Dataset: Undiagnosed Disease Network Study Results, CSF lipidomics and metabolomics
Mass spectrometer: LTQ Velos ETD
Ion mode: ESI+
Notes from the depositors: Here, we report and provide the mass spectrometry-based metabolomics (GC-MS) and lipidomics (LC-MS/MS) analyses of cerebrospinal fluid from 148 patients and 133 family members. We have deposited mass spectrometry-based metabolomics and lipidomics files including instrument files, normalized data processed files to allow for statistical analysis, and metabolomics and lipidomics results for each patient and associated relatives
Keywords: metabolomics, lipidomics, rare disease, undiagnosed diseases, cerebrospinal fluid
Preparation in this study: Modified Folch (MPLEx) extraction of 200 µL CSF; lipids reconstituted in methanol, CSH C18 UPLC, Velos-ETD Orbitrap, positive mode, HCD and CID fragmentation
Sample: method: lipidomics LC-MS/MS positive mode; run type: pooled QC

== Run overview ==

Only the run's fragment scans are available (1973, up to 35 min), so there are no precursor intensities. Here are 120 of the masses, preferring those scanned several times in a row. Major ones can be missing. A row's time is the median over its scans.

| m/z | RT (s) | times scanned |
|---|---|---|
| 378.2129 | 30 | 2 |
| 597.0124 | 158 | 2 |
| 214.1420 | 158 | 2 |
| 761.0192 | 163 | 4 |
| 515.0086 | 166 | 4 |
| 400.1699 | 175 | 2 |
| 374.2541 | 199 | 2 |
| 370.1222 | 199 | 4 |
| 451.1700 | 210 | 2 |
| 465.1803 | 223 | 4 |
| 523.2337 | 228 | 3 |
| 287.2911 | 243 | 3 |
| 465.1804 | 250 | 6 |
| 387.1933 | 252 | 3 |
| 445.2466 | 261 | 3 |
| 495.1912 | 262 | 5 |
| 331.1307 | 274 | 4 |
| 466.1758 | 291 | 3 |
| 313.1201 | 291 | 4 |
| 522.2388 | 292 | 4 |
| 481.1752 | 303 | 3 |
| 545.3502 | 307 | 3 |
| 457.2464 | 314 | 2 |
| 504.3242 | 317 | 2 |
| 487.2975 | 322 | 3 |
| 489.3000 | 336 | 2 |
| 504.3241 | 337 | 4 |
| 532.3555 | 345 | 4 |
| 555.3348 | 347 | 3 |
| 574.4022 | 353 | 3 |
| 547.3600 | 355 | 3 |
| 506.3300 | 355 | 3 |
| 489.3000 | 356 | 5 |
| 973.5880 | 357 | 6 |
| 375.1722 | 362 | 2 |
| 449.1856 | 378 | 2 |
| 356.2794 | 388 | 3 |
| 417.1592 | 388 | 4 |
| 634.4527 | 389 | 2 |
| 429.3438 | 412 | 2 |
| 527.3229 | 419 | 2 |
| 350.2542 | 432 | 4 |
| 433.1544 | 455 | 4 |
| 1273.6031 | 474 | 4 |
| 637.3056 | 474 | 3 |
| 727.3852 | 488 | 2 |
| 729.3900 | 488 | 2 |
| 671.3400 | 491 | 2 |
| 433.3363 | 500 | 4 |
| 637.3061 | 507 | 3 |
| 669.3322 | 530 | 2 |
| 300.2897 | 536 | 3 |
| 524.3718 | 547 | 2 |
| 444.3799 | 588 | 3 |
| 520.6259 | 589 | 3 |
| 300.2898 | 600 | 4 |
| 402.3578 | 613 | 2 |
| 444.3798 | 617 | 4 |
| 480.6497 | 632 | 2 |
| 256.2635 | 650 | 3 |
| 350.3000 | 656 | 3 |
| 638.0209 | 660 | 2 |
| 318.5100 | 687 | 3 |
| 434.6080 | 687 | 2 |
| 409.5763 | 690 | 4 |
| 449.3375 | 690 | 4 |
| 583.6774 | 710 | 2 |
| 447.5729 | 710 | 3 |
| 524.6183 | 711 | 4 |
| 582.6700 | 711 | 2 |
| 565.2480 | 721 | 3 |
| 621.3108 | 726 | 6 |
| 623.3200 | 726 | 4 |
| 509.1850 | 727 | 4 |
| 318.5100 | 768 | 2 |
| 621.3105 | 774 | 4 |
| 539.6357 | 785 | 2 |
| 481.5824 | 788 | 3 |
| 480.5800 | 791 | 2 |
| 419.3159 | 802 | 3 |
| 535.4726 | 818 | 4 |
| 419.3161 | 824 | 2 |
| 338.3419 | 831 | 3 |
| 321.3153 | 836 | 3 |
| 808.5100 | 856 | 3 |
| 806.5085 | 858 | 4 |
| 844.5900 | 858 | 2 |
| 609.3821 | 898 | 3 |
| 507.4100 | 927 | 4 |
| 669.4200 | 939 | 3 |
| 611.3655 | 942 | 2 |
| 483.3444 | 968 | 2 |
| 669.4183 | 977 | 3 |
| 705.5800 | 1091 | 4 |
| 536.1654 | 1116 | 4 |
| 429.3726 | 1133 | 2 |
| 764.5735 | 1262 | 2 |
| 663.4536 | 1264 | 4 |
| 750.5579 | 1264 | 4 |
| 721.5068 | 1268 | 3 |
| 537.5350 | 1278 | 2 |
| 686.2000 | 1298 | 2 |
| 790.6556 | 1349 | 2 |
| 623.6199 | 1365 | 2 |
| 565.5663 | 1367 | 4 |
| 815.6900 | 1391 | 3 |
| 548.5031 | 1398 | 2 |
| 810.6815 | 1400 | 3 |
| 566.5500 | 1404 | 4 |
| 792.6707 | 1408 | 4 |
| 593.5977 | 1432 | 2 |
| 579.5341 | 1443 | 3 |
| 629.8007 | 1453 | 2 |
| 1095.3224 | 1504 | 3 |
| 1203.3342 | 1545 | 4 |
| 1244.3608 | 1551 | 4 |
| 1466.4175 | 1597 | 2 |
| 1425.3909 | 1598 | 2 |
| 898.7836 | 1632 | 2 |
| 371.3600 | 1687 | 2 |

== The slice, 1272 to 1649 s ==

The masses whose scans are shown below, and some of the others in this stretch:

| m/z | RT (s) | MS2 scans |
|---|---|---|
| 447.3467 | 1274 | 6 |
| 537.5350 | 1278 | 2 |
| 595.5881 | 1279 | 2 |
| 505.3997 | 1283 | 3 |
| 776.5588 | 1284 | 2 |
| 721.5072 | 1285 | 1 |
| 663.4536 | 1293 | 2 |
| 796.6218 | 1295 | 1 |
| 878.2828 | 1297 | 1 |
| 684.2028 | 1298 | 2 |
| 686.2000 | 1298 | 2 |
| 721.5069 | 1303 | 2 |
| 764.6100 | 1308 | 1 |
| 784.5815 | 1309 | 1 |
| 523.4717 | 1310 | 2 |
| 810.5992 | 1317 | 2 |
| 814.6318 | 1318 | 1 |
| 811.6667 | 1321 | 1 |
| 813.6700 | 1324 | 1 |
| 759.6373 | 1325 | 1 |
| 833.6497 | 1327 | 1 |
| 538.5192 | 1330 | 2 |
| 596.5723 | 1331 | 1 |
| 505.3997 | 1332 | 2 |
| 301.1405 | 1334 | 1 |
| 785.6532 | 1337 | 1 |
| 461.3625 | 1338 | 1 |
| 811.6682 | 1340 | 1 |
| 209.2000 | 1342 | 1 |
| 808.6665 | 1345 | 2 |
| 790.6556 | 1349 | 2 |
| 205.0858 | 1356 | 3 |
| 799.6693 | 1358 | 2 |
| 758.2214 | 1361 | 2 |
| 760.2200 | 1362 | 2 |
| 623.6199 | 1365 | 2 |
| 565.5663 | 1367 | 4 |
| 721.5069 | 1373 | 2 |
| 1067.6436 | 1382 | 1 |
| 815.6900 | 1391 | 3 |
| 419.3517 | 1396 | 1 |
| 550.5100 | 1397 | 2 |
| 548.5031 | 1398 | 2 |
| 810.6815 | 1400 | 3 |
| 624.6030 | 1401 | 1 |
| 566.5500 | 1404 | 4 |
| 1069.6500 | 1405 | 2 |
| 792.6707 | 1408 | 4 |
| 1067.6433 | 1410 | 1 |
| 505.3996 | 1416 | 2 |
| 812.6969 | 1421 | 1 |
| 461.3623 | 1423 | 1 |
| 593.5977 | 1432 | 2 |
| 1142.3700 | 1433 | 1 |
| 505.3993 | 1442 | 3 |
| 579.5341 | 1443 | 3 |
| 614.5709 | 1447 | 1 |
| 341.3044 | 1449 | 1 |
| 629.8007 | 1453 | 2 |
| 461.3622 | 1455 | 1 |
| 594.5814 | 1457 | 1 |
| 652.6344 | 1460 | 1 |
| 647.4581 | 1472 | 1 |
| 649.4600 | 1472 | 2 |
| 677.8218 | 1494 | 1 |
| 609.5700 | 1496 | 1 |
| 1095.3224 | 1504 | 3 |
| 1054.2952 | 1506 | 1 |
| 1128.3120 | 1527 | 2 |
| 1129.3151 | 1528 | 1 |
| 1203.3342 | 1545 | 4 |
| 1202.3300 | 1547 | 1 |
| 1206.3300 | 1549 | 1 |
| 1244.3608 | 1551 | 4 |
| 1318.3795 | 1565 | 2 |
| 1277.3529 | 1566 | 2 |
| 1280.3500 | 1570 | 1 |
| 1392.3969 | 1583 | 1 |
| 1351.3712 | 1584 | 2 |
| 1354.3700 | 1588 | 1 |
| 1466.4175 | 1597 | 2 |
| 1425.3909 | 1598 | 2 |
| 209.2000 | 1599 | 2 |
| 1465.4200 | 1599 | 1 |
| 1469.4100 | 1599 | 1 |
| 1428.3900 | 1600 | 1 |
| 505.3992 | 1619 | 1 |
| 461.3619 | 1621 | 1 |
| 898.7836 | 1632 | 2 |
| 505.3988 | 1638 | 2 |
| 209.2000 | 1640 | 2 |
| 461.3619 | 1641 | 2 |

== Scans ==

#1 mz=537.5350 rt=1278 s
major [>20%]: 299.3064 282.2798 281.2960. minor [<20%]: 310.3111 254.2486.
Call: Tentatively N-[2-(hexadecanoylamino)ethyl]hexadecanamide, CCCCCCCCCCCCCCCC(=O)NCCNC(=O)CCCCCCCCCCCCCCC or a related isomer (C34H68N2O2, [M+H]+). (p = 0.57). Likely class: Fatty Acyls.
Peak formulas, by exact mass: 281.2960 = C18H37N2+; 282.2798 = C18H36NO+; 299.3064 = C18H39N2O+

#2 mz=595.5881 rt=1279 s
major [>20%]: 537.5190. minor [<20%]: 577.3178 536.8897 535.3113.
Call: Candidate ion formulas, none certain: C41H75N2+, score 0.11. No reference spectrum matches.

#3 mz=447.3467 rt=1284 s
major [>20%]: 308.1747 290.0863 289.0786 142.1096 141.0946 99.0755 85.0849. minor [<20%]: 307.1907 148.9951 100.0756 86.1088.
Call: Tentative composition C28H47O4+. Much of the strong signal is not assigned to this ion.

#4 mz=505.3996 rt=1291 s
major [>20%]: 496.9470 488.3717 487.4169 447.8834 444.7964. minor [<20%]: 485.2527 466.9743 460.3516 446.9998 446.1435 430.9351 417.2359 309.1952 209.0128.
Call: Tentative composition C30H53N2O4+.

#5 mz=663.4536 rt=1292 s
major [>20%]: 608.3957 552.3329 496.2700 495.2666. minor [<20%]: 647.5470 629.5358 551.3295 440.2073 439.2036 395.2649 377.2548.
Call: [M+H]+ of C42H63O4P; best candidate, uncertain: Tris(2,4-di-tert-butylphenyl)phosphate, CC(C)(C)c1ccc(OP(=O)(Oc2ccc(C(C)(C)C)cc2C(C)(C)C)Oc2ccc(C(C)(C)C)cc2C(C)(C)C)c(C(C)(C)C)c1. (p = 0.68). Likely class: Organic phosphoric acids and derivatives.
Possible structures for C42H63O4P [M+H]+ (probability): 0.68 Tris(2,4-di-tert-butylphenyl)phosphate, CC(C)(C)c1ccc(OP(=O)(Oc2ccc(C(C)(C)C)cc2C(C)(C)C)Oc2ccc(C(C)(C)C)cc2C(C)(C)C)c(C(C)(C)C)c1; 0.32 something else
Peak formulas, by exact mass: 439.2036 = C26H32O4P+; 495.2666 = C30H40O4P+; 551.3295 = C34H48O4P+; 552.3329 = C34H49O4P+•; 608.3957 = C38H57O4P+•

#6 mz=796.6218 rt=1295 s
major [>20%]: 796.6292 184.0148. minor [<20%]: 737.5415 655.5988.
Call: Tentative composition C46H87NO7P+. A better scan would help confirm this. (p = 0.68).
Peak formulas, by exact mass: 184.0148 = C7H7NO3P+; 796.6292 = precursor

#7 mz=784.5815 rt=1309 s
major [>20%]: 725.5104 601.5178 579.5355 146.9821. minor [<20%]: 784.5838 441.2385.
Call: Tentative composition C42H84NNaO8P+. (p = 0.63). Likely class: Glycerophospholipids.
Peak formulas, by exact mass: 146.9821 = C2H5NaO4P+; 441.2385 = C21H39NaO6P+; 725.5104 = C39H75NaO8P+ loss of C3H9N; 784.5838 = precursor

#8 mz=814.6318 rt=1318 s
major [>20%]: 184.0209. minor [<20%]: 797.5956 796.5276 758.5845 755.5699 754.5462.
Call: Tentative composition C46H89NO8P+.

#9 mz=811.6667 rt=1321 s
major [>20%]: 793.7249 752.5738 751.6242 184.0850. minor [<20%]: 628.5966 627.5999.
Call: Tentatively the lipid SM 42:3;O2 (C47H91N2O6P, [M+H]+). A better scan would help confirm this. (p = 0.67).
Peak formulas, by exact mass: 751.6242 = C45H86NO5P+•

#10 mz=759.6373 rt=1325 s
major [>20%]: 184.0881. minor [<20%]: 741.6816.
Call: Likely the lipid SM 38:1;O2 (C43H87N2O6P, [M+H]+). (p = 0.81)

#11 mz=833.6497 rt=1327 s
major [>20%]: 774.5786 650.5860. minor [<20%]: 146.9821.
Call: C47H91N2NaO6P+; most likely C47H91N2O6P as [M+Na]+. No structure assigned. (p = 0.83). Likely class: Sphingolipids.
Peak formulas, by exact mass: 146.9821 = C2H5NaO4P+; 774.5786 = C44H82NNaO6P+ loss of C3H9N

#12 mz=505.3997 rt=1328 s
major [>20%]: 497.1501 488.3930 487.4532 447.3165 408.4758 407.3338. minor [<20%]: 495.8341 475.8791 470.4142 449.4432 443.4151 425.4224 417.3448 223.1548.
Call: Tentative composition C30H53N2O4+. A better scan would help confirm this.

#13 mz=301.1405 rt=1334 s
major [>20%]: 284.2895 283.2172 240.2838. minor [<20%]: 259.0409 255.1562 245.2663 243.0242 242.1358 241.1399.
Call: Ion formula C16H22NaO4+; adduct and structure open. This ion alone may not settle the call.

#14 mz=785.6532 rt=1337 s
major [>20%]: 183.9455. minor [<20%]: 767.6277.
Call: Tentative composition C45H90N2O6P+. A better scan would help confirm this. Much of the strong signal is not assigned to this ion.

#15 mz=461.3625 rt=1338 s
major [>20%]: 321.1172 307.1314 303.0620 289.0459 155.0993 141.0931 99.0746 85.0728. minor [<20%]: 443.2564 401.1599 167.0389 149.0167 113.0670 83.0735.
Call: Ion formula C29H49O4+; adduct and structure open. A better scan would help confirm this. Much of the strong signal is not assigned to this ion.

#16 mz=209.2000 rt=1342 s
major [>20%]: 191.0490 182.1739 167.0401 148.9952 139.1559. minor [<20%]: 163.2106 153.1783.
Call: Tentative composition C13H25N2+. A better scan would help confirm this. Much of the strong signal is not assigned to this ion.

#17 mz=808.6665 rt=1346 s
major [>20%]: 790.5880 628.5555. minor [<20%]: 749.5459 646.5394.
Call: Ion formula C48H90NO8+; adduct and structure open. A better scan would help confirm this. Much of the strong signal is not assigned to this ion.

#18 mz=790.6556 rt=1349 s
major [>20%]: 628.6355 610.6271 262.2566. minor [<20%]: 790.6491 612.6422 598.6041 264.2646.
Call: Tentatively the lipid HexCer 42:3;O2 (C48H89NO8, [M+H-H2O]+). (p = 0.65).
Peak formulas, by exact mass: 610.6271 = C43H80N+; 612.6422 = C43H82N+; 628.6355 = C43H82NO+; 790.6491 = precursor

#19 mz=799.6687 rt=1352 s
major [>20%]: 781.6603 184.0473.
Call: Tentative composition C46H92N2O6P+. A better scan would help confirm this.

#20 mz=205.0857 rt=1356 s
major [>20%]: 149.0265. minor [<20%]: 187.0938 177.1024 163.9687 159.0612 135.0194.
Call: Tentative composition C12H13O3+. A better scan would help confirm this. Much of the strong signal is not assigned to this ion.

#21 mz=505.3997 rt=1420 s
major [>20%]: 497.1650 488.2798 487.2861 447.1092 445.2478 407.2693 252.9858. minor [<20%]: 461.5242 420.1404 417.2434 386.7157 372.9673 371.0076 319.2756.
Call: Tentative composition C30H53N2O4+. A better scan would help confirm this. Much of the strong signal is not assigned to this ion.

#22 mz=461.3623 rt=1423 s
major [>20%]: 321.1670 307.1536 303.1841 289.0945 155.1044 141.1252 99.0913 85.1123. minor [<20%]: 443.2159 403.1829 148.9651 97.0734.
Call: Tentative composition C29H49O4+. A better scan would help confirm this. Much of the strong signal is not assigned to this ion.

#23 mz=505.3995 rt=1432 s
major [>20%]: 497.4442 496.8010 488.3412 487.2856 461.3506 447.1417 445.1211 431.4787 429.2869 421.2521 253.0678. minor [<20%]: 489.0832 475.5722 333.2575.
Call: Tentative composition C30H53N2O4+. A better scan would help confirm this. Much of the strong signal is not assigned to this ion.

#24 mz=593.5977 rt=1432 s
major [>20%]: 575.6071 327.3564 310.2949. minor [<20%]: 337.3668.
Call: Tentative composition C38H77N2O2+. A better scan would help confirm this. Much of the strong signal is not assigned to this ion.

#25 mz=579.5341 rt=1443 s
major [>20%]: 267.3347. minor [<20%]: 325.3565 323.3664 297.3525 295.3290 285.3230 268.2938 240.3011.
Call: Ion formula C37H71O4+; adduct and structure open. A better scan would help confirm this.

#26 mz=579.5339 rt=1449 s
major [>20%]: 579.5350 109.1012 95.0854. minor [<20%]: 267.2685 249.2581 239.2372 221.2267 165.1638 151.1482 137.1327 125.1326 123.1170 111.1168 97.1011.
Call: Tentative composition C37H71O4+.
Peak formulas, by exact mass: 95.0854 = C7H11+; 97.1011 = C7H13+; 109.1012 = C8H13+; 111.1168 = C8H15+; 123.1170 = C9H15+; 125.1326 = C9H17+; 137.1327 = C10H17+; 151.1482 = C11H19+; 165.1638 = C12H21+; 221.2267 = C16H29+; 239.2372 = C16H31O+; 249.2581 = C18H33+; 267.2685 = C18H35O+; 579.5350 = precursor

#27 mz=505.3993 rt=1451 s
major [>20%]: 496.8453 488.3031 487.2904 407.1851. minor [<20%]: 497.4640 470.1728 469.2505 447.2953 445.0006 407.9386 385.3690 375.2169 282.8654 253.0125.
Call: Tentative composition C30H53N2O4+. A better scan would help confirm this. Much of the strong signal is not assigned to this ion.

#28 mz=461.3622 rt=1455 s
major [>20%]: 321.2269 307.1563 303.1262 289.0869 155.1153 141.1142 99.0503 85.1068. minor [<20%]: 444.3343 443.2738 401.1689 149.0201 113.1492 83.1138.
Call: Tentative composition C29H49O4+. A better scan would help confirm this. Much of the strong signal is not assigned to this ion.

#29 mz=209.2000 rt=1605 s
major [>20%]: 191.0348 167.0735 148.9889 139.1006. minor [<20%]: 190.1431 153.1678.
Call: Tentative composition C13H25N2+. A better scan would help confirm this. Much of the strong signal is not assigned to this ion.

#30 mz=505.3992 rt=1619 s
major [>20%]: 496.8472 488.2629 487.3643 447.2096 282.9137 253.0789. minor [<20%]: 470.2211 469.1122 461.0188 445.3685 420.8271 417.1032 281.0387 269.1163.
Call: Tentative composition C30H53N2O4+. A better scan would help confirm this. Much of the strong signal is not assigned to this ion.

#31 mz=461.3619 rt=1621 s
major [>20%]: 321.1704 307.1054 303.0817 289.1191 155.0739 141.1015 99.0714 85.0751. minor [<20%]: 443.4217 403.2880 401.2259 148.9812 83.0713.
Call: Tentative composition C29H49O4+. A better scan would help confirm this. Much of the strong signal is not assigned to this ion.

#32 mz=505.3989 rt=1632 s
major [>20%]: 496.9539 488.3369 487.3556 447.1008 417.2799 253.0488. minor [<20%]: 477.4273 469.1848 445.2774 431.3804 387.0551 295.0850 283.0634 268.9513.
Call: Tentative composition C30H53N2O4+. A better scan would help confirm this.

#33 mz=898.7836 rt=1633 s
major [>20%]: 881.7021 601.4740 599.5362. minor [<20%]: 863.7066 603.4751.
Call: Ion formula C57H104NO6+; adduct and structure open. A better scan would help confirm this. (p = 0.96).
Peak formulas, by exact mass: 599.5362 = C40H71O3+; 601.4740 = C37H63NO5+•

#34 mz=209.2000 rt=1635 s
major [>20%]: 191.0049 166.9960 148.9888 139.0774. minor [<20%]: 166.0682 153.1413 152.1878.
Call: Tentative composition C13H25N2+. A better scan would help confirm this. Much of the strong signal is not assigned to this ion.

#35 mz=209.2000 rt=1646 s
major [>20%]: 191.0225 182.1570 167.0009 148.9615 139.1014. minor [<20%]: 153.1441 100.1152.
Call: Tentative composition C13H25N2+. A better scan would help confirm this. Much of the strong signal is not assigned to this ion.

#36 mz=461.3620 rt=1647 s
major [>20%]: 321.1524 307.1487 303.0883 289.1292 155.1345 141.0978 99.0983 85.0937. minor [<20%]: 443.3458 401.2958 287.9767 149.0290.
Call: Ion formula C29H49O4+; adduct and structure open. A better scan would help confirm this. Much of the strong signal is not assigned to this ion.

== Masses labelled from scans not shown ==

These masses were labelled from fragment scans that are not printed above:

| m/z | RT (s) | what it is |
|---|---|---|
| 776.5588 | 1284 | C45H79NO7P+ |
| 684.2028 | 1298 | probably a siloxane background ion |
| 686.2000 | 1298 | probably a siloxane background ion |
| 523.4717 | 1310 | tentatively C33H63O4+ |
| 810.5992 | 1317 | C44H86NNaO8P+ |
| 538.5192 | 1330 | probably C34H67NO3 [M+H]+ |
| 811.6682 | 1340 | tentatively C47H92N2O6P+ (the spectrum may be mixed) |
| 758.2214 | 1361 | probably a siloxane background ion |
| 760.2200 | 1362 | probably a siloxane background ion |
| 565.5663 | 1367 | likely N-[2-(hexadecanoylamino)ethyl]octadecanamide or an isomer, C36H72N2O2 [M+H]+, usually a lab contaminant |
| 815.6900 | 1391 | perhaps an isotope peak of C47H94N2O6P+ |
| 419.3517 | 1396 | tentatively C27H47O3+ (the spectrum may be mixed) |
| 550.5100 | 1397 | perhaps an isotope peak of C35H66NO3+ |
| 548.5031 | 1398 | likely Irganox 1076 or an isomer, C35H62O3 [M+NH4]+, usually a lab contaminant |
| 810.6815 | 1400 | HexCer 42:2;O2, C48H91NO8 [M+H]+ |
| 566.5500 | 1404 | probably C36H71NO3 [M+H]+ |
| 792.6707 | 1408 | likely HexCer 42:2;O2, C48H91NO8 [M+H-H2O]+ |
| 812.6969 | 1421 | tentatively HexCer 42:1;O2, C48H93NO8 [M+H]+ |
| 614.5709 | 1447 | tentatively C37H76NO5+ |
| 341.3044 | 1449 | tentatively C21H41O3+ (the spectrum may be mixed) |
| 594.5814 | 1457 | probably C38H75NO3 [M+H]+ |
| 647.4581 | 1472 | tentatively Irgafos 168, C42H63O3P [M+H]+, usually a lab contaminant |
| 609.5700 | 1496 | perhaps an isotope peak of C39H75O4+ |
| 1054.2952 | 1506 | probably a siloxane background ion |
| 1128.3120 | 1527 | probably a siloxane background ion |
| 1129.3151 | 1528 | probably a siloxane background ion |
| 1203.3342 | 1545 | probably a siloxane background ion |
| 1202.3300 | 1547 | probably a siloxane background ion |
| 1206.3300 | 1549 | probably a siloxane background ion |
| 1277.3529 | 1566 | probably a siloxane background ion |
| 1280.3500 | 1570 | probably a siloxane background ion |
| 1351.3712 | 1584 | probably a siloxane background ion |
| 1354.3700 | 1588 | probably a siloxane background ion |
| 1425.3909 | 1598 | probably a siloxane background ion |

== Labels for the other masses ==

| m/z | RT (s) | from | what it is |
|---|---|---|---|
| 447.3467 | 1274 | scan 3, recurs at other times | tentatively C28H47O4+ (the spectrum may be mixed) (perhaps background, or a peak's tail) |
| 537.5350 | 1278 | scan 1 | tentatively N-[2-(hexadecanoylamino)ethyl]hexadecanamide or an isomer, C34H68N2O2 [M+H]+, usually a lab contaminant |
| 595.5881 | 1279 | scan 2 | unlabelled |
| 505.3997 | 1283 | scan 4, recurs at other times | tentatively C30H53N2O4+ (perhaps background, or a peak's tail) |
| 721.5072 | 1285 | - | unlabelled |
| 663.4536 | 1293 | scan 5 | tentatively Tris(2,4-di-tert-butylphenyl)phosphate, C42H63O4P [M+H]+, usually a lab contaminant |
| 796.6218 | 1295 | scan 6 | tentatively C46H87NO7P+ |
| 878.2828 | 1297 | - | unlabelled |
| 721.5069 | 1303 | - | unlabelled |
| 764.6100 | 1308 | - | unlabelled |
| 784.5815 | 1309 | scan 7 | tentatively C42H84NNaO8P+ |
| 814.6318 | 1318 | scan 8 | tentatively C46H89NO8P+ |
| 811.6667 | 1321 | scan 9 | tentatively SM 42:3;O2, C47H91N2O6P [M+H]+ |
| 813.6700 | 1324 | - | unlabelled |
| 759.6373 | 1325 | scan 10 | likely SM 38:1;O2, C43H87N2O6P [M+H]+ |
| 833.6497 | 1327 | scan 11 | probably C47H91N2O6P [M+Na]+ |
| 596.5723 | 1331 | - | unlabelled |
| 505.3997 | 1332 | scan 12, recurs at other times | tentatively C30H53N2O4+ (perhaps background, or a peak's tail) |
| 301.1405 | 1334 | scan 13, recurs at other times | probably C16H22NaO4+ (perhaps background, or a peak's tail) |
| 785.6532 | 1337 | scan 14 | tentatively C45H90N2O6P+ (the spectrum may be mixed) |
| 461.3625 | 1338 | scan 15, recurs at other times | probably C29H49O4+ (the spectrum may be mixed) (perhaps background, or a peak's tail) |
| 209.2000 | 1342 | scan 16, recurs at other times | tentatively C13H25N2+ (the spectrum may be mixed) (perhaps background, or a peak's tail) |
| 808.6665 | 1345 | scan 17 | probably C48H90NO8+ (the spectrum may be mixed) |
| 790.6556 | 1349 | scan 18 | tentatively HexCer 42:3;O2, C48H89NO8 [M+H-H2O]+ |
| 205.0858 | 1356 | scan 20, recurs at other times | tentatively C12H13O3+ (the spectrum may be mixed) (perhaps background, or a peak's tail) |
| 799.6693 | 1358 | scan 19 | tentatively C46H92N2O6P+ |
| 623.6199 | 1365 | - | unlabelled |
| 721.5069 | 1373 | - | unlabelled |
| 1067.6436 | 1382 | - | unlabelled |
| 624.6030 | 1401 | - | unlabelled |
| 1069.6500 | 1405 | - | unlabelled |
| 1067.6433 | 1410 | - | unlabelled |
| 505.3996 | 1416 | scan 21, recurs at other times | tentatively C30H53N2O4+ (the spectrum may be mixed) (perhaps background, or a peak's tail) |
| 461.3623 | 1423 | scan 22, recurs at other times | tentatively C29H49O4+ (the spectrum may be mixed) (perhaps background, or a peak's tail) |
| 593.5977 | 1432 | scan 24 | tentatively C38H77N2O2+ (the spectrum may be mixed) |
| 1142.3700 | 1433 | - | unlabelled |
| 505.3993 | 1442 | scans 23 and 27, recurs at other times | tentatively C30H53N2O4+ (the spectrum may be mixed) (perhaps background, or a peak's tail) |
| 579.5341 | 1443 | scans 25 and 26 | probably C37H71O4+ |
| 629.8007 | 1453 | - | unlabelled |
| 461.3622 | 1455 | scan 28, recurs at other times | tentatively C29H49O4+ (the spectrum may be mixed) (perhaps background, or a peak's tail) |
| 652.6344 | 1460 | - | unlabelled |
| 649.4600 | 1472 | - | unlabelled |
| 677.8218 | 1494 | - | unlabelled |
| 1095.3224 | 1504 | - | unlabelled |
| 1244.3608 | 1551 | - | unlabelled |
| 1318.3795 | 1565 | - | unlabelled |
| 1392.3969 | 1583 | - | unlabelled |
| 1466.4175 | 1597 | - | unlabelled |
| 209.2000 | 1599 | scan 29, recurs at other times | tentatively C13H25N2+ (the spectrum may be mixed) (perhaps background, or a peak's tail) |
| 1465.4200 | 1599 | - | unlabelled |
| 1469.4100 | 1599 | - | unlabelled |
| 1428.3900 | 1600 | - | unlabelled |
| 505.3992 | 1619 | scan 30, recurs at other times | tentatively C30H53N2O4+ (the spectrum may be mixed) (perhaps background, or a peak's tail) |
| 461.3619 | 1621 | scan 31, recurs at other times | tentatively C29H49O4+ (the spectrum may be mixed) (perhaps background, or a peak's tail) |
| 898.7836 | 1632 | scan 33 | probably C57H104NO6+ |
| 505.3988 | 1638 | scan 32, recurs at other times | tentatively C30H53N2O4+ (perhaps background, or a peak's tail) |
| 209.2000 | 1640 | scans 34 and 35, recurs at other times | tentatively C13H25N2+ (the spectrum may be mixed) (perhaps background, or a peak's tail) |
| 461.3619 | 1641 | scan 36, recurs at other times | probably C29H49O4+ (the spectrum may be mixed) (perhaps background, or a peak's tail) |